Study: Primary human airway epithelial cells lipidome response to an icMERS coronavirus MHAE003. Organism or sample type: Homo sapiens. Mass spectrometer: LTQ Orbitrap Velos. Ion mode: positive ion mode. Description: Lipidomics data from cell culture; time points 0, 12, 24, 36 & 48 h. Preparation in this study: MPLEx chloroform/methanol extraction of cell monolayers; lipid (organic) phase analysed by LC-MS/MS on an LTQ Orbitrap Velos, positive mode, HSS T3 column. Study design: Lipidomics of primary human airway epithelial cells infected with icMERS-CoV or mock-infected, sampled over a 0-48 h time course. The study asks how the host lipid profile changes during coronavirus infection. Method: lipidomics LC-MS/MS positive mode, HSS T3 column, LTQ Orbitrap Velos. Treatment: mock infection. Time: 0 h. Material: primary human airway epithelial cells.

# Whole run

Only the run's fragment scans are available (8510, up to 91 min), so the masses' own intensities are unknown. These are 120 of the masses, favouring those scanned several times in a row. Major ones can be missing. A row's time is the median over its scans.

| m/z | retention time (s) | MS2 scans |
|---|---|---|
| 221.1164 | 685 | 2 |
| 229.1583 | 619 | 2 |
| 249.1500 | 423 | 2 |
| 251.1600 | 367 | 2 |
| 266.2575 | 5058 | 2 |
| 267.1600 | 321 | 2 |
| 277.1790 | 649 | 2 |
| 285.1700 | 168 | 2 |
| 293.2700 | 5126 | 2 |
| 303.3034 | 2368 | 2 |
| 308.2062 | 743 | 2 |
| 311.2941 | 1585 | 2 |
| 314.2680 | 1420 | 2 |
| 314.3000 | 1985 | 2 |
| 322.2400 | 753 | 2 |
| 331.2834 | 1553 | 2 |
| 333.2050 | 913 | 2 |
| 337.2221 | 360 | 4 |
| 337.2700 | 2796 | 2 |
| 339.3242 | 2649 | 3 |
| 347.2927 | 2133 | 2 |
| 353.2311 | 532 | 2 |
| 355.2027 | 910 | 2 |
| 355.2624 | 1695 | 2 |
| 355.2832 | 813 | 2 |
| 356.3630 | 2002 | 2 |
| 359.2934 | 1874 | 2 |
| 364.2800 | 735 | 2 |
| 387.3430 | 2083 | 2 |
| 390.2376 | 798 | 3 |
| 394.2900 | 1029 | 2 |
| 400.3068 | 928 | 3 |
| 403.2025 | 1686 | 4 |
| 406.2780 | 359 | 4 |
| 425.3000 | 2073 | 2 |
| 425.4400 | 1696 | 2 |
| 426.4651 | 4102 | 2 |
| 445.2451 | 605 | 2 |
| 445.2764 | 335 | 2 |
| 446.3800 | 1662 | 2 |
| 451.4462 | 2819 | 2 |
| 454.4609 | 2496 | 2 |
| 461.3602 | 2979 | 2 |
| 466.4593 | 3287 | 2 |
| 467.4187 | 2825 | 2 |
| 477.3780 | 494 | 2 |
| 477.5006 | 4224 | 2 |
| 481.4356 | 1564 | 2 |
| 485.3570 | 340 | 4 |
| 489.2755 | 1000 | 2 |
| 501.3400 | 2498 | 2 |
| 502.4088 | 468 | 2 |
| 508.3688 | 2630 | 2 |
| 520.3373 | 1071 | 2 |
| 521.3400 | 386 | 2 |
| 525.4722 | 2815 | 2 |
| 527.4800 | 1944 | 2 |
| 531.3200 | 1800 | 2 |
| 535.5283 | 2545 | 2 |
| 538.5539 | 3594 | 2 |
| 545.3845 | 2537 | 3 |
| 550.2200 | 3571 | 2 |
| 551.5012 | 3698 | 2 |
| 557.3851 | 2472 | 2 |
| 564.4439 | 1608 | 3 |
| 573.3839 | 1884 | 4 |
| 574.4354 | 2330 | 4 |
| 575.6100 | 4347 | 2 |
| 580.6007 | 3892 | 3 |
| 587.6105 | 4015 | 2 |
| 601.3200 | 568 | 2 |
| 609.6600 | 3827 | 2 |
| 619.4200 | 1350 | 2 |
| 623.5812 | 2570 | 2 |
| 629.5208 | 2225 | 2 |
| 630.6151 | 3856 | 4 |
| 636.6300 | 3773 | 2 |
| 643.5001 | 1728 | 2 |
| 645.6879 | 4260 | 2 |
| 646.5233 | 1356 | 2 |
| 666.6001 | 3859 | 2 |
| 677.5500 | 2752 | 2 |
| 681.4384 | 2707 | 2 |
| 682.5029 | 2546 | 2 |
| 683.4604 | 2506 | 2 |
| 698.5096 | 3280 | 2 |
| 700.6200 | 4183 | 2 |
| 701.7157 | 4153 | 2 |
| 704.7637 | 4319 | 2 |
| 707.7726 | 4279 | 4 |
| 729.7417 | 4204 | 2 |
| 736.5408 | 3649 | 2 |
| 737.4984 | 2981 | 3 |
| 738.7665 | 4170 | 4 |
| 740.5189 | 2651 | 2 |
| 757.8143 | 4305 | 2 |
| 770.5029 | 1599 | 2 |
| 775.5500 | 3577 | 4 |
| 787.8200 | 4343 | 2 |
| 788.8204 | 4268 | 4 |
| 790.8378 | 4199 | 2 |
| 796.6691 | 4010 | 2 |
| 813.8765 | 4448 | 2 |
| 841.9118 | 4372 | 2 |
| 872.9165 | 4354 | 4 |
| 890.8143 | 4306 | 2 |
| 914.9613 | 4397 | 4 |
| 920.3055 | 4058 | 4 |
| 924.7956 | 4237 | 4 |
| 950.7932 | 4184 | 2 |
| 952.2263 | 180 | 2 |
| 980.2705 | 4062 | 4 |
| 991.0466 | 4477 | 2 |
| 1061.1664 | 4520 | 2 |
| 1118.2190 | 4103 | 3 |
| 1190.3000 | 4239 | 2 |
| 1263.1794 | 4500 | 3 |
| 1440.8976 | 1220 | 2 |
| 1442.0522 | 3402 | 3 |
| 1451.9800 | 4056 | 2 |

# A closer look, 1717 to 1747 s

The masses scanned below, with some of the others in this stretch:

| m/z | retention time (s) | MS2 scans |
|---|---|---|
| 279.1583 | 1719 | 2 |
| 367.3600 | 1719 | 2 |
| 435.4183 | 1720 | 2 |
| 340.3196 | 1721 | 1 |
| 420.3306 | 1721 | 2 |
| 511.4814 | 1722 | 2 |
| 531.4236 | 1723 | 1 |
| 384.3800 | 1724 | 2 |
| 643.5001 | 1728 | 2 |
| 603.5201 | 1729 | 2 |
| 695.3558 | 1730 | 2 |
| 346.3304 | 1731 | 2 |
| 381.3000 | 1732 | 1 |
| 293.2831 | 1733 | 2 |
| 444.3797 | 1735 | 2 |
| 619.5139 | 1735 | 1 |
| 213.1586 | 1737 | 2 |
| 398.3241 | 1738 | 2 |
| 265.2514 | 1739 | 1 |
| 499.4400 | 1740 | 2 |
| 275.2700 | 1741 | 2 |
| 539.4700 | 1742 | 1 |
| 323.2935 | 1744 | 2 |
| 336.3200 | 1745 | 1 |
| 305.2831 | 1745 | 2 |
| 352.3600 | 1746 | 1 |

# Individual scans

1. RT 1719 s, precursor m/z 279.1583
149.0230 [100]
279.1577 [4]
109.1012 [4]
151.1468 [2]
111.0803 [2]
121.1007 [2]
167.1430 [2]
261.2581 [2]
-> Tentative: Dibutyl phthalate (C16H22O4, [M+H]+), CCCCOC(=O)c1ccccc1C(=O)OCCCC, or a close isomer.
Peak formulas, by exact mass:
- 279.1577 = precursor
- 149.0230 = C8H5O3+
- 121.1007 = C9H13+
- 109.1012 = C8H13+

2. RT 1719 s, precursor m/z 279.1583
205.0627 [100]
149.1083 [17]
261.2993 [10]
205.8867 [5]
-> Composition C16H23O4+; not identified further. A better scan would help confirm this. Some main peaks are unassigned, so the spectrum may be mixed.

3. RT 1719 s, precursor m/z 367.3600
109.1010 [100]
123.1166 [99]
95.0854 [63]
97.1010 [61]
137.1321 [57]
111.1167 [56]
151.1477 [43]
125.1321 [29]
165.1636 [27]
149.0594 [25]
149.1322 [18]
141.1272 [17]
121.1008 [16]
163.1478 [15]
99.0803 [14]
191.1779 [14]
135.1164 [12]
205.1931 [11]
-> By mass alone: 165.1636 C12H21+, 163.1478 C12H19+, 151.1477 C11H19+, 149.1322 C11H17+, 137.1321 C10H17+, 135.1164 C10H15+, 125.1321 C9H17+, 123.1166 C9H15+, 121.1008 C9H13+, 111.1167 C8H15+, 109.1010 C8H13+, 97.1010 C7H13+, 95.0854 C7H11+.

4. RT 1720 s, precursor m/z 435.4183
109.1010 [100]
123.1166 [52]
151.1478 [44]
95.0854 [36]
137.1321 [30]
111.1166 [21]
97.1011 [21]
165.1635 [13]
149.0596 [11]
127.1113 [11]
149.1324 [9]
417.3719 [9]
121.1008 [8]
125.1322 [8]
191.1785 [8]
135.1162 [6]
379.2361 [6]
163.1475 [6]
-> Candidate ion formulas, none certain: C29H55O2+, score 0.66. Under C29H55O2+: assigned product ions: 191.1785 C14H23+, 165.1635 C12H21+, 163.1475 C12H19+, 151.1478 C11H19+, 149.1324 C11H17+, 137.1321 C10H17+, 135.1162 C10H15+, 127.1113 C8H15O+, 125.1322 C9H17+, 123.1166 C9H15+, 121.1008 C9H13+, 111.1166 C8H15+, 109.1010 C8H13+, 97.1011 C7H13+, 95.0854 C7H11+.

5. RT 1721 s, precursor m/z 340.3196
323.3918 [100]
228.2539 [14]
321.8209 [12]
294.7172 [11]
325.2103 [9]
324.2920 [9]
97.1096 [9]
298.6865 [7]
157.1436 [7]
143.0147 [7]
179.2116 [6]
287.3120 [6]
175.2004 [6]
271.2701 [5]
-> Tentative composition C21H42NO2+. Some main peaks are unassigned, so the spectrum may be mixed.

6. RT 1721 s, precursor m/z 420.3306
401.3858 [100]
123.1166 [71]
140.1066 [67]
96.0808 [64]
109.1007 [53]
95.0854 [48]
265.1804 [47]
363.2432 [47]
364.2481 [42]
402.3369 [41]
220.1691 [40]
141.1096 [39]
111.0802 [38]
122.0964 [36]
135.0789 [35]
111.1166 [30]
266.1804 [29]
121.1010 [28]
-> Tentative composition C22H46NO6+. A better scan would help confirm this. Estimated probability 0.77.
Ranked candidates for C22H42O6 [M+NH4]+:
- Span 40, CCCCCCCCCCCCCCCC(=O)OCC(O)C1OCC(O)C1O: 22%
- none of these: 78%
Peak formulas, by exact mass:
- 220.1691 = C14H22NO+
- 140.1066 = C8H14NO+
- 123.1166 = C9H15+
- 122.0964 = C8H12N+
- 121.1010 = C9H13+
- 111.1166 = C8H15+
- 111.0802 = C7H11O+
- 109.1007 = C8H13+
- 96.0808 = C6H10N+
- 95.0854 = C7H11+

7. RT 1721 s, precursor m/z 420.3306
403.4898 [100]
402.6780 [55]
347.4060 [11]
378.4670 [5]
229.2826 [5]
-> Tentative composition C22H46NO6+. A better scan would help confirm this. Some main peaks are unassigned, so the spectrum may be mixed.

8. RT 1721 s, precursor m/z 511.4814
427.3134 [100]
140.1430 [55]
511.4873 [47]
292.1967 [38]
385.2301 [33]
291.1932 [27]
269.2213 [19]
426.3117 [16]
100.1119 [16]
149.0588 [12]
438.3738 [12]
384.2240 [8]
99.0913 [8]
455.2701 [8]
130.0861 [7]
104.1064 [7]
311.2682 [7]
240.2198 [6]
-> By mass alone: 140.1430 C9H18N+, 104.1064 C5H14NO+, 100.1119 C6H14N+, 99.0913 C5H11N2+.

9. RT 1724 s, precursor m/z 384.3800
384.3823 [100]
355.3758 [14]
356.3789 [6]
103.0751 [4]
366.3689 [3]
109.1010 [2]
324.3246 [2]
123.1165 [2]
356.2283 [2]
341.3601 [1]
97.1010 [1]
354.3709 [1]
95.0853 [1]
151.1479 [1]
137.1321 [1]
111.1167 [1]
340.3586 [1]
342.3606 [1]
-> Tentative composition C24H50NO2+.

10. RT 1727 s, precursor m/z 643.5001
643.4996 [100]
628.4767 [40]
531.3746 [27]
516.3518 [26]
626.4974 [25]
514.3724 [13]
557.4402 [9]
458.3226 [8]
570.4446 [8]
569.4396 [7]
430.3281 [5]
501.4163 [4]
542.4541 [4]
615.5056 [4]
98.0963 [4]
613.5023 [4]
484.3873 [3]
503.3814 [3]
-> Likely inorganic or metal-containing ion. A better scan would help confirm this. Estimated probability 0.75.

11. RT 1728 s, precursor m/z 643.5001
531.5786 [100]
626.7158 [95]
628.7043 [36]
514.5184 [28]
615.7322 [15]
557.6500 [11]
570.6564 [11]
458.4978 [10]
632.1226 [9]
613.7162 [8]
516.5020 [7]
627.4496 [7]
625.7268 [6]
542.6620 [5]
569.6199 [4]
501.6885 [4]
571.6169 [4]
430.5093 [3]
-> Likely inorganic or metal-containing ion. A better scan would help confirm this. Estimated probability 0.78.

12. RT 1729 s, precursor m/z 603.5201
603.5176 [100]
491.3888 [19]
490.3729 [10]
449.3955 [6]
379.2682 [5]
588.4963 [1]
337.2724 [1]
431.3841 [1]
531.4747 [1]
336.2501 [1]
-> Likely inorganic or metal-containing ion. A better scan would help confirm this. Estimated probability 0.78.

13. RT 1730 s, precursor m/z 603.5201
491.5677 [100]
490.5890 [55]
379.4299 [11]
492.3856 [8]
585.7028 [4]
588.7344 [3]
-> Likely inorganic or metal-containing ion. Estimated probability 0.80.

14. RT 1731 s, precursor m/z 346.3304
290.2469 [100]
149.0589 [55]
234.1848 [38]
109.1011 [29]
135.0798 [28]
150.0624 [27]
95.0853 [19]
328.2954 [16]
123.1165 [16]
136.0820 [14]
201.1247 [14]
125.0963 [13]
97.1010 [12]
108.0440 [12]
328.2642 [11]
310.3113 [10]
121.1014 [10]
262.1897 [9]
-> Tentative composition C20H44NO3+. A better scan would help confirm this.

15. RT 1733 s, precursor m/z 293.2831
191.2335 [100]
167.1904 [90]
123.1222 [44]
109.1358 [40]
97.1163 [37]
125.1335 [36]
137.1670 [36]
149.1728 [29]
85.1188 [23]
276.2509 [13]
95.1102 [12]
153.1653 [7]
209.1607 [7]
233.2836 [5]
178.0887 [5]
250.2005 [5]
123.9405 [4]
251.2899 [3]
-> Composition C20H37O+; not identified further. A better scan would help confirm this. Some main peaks are unassigned, so the spectrum may be mixed.

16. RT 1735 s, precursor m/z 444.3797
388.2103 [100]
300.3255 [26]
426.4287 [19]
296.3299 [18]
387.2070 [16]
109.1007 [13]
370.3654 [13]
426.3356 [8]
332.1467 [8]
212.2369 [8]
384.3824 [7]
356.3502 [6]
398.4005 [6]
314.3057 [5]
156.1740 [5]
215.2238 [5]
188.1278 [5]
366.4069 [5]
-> By mass alone: 156.1740 C10H22N+, 109.1007 C8H13+.

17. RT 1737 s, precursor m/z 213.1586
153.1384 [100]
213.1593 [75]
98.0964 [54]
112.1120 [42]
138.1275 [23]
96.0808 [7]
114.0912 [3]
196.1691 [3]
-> Likely formula C11H20N2O2 ([M+H]+, ion C11H21N2O2+). Estimated probability 0.90.
Peak formulas, by exact mass:
- 213.1593 = precursor
- 153.1384 = C9H17N2+ (C2H4O2 lost)
- 138.1275 = C9H16N+ (C2H5NO2 lost)
- 112.1120 = C7H14N+
- 98.0964 = C6H12N+
- 96.0808 = C6H10N+

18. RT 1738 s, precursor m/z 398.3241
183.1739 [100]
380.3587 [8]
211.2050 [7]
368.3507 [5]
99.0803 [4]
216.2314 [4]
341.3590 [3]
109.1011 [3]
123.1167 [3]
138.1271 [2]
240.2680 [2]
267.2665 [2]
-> Tentative composition C23H44NO4+. Estimated probability 0.81.
Peak formulas, by exact mass:
- 211.2050 = C14H27O+
- 183.1739 = C12H23O+

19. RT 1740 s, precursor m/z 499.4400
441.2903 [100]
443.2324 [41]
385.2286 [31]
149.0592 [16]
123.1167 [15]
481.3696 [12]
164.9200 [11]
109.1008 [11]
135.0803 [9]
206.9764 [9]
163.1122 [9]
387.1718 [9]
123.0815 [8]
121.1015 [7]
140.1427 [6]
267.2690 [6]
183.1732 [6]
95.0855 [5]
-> By mass alone: 163.1122 C11H15O+, 140.1427 C9H18N+, 123.1167 C9H15+, 121.1015 C9H13+, 109.1008 C8H13+, 95.0855 C7H11+.

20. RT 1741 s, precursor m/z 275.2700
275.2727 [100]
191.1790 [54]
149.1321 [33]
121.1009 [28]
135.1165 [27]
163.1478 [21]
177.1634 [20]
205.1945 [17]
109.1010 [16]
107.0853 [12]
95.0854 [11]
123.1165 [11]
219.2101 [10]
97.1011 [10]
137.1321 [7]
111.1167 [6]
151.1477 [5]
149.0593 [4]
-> Composition C20H35+; not identified further. Estimated probability 1.00.
Peak formulas, by exact mass:
- 275.2727 = precursor
- 219.2101 = C16H27+ (C4H8 lost)
- 205.1945 = C15H25+ (C5H10 lost)
- 191.1790 = C14H23+ (C6H12 lost)
- 177.1634 = C13H21+ (C7H14 lost)
- 163.1478 = C12H19+
- 151.1477 = C11H19+
- 149.1321 = C11H17+
- 137.1321 = C10H17+
- 135.1165 = C10H15+
- 123.1165 = C9H15+
- 121.1009 = C9H13+
- 111.1167 = C8H15+
- 109.1010 = C8H13+
- 107.0853 = C8H11+
- 97.1011 = C7H13+
- 95.0854 = C7H11+

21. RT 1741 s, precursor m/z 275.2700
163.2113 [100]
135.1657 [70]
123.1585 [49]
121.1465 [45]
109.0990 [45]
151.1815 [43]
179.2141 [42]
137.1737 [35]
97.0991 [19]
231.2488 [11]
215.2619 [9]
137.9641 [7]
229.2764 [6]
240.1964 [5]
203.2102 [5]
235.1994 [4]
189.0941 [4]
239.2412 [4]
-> Composition C20H35+; not identified further. A better scan would help confirm this. Some main peaks are unassigned, so the spectrum may be mixed.

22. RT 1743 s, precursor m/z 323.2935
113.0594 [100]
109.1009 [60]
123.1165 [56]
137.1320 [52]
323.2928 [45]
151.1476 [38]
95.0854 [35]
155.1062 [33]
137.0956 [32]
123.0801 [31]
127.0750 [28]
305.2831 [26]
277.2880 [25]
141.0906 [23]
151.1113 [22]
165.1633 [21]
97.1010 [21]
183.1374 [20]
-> Likely formula C21H38O2 ([M+H]+, ion C21H39O2+). Estimated probability 0.81.
Ranked candidates for C21H38O2 [M+H]+:
- 3-Hexadecyl-5-methylfuran-2(5H)-one, CCCCCCCCCCCCCCCCC1=CC(C)OC1=O: 16%
- none of these: 84%
Peak formulas, by exact mass:
- 323.2928 = precursor
- 305.2831 = C21H37O+ (H2O lost)
- 277.2880 = C20H37+ (CH2O2 lost)
- 183.1374 = C11H19O2+
- 165.1633 = C12H21+
- 155.1062 = C9H15O2+
- 151.1476 = C11H19+
- 151.1113 = C10H15O+
- 141.0906 = C8H13O2+
- 137.1320 = C10H17+
- 137.0956 = C9H13O+
- 127.0750 = C7H11O2+
- 123.1165 = C9H15+
- 123.0801 = C8H11O+
- 113.0594 = C6H9O2+
- 109.1009 = C8H13+
- 97.1010 = C7H13+
- 95.0854 = C7H11+

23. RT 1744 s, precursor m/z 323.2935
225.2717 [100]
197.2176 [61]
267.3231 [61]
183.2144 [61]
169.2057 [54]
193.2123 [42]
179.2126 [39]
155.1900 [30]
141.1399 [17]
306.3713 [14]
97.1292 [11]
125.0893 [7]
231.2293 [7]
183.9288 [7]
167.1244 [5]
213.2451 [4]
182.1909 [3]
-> Composition C21H39O2+; not identified further. A better scan would help confirm this. Some main peaks are unassigned, so the spectrum may be mixed.

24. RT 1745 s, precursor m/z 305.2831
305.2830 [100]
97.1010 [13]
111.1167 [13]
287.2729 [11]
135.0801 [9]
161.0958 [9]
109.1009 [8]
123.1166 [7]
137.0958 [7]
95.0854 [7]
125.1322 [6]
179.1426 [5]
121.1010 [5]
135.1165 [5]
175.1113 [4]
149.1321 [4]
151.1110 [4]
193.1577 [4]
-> Composition C21H37O+; not identified further. Estimated probability 0.97.
Peak formulas, by exact mass:
- 305.2830 = precursor
- 287.2729 = C21H35+ (H2O lost)
- 193.1577 = C13H21O+
- 179.1426 = C12H19O+
- 151.1110 = C10H15O+
- 149.1321 = C11H17+
- 137.0958 = C9H13O+
- 135.1165 = C10H15+
- 135.0801 = C9H11O+
- 125.1322 = C9H17+
- 123.1166 = C9H15+
- 121.1010 = C9H13+
- 111.1167 = C8H15+
- 109.1009 = C8H13+
- 97.1010 = C7H13+
- 95.0854 = C7H11+

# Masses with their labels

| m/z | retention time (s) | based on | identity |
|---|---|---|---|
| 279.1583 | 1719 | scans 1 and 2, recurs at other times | tentatively Dibutyl phthalate or an isomer, C16H22O4 [M+H]+, usually a lab contaminant (perhaps background, or a peak's tail) |
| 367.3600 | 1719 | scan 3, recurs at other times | not assigned (perhaps background, or a peak's tail) |
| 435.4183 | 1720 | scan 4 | not assigned |
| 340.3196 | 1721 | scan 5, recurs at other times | tentatively C21H42NO2+ (the spectrum may be mixed) (perhaps background, or a peak's tail) |
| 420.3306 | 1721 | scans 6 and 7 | tentatively C22H46NO6+ |
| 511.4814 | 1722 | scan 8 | not assigned |
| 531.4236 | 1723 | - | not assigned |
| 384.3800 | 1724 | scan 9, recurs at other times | tentatively C24H50NO2+ (perhaps background, or a peak's tail) |
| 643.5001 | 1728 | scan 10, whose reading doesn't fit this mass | not assigned |
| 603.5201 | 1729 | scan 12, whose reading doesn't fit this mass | not assigned |
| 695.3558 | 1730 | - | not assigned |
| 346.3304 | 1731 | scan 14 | tentatively C20H44NO3+ |
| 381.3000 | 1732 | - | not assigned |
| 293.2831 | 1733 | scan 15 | probably C20H37O+ (the spectrum may be mixed) |
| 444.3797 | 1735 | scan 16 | not assigned |
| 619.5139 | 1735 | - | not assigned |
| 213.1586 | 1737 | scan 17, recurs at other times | probably C11H20N2O2 [M+H]+ (perhaps background, or a peak's tail) |
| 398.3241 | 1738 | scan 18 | tentatively C23H44NO4+ |
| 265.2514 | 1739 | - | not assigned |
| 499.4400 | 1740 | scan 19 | not assigned |
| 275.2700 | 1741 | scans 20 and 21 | C20H35+ |
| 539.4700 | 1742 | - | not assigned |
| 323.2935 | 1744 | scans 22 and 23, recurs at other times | probably C21H38O2 [M+H]+ (perhaps background, or a peak's tail) |
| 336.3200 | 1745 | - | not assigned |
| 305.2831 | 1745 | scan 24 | C21H37O+ |
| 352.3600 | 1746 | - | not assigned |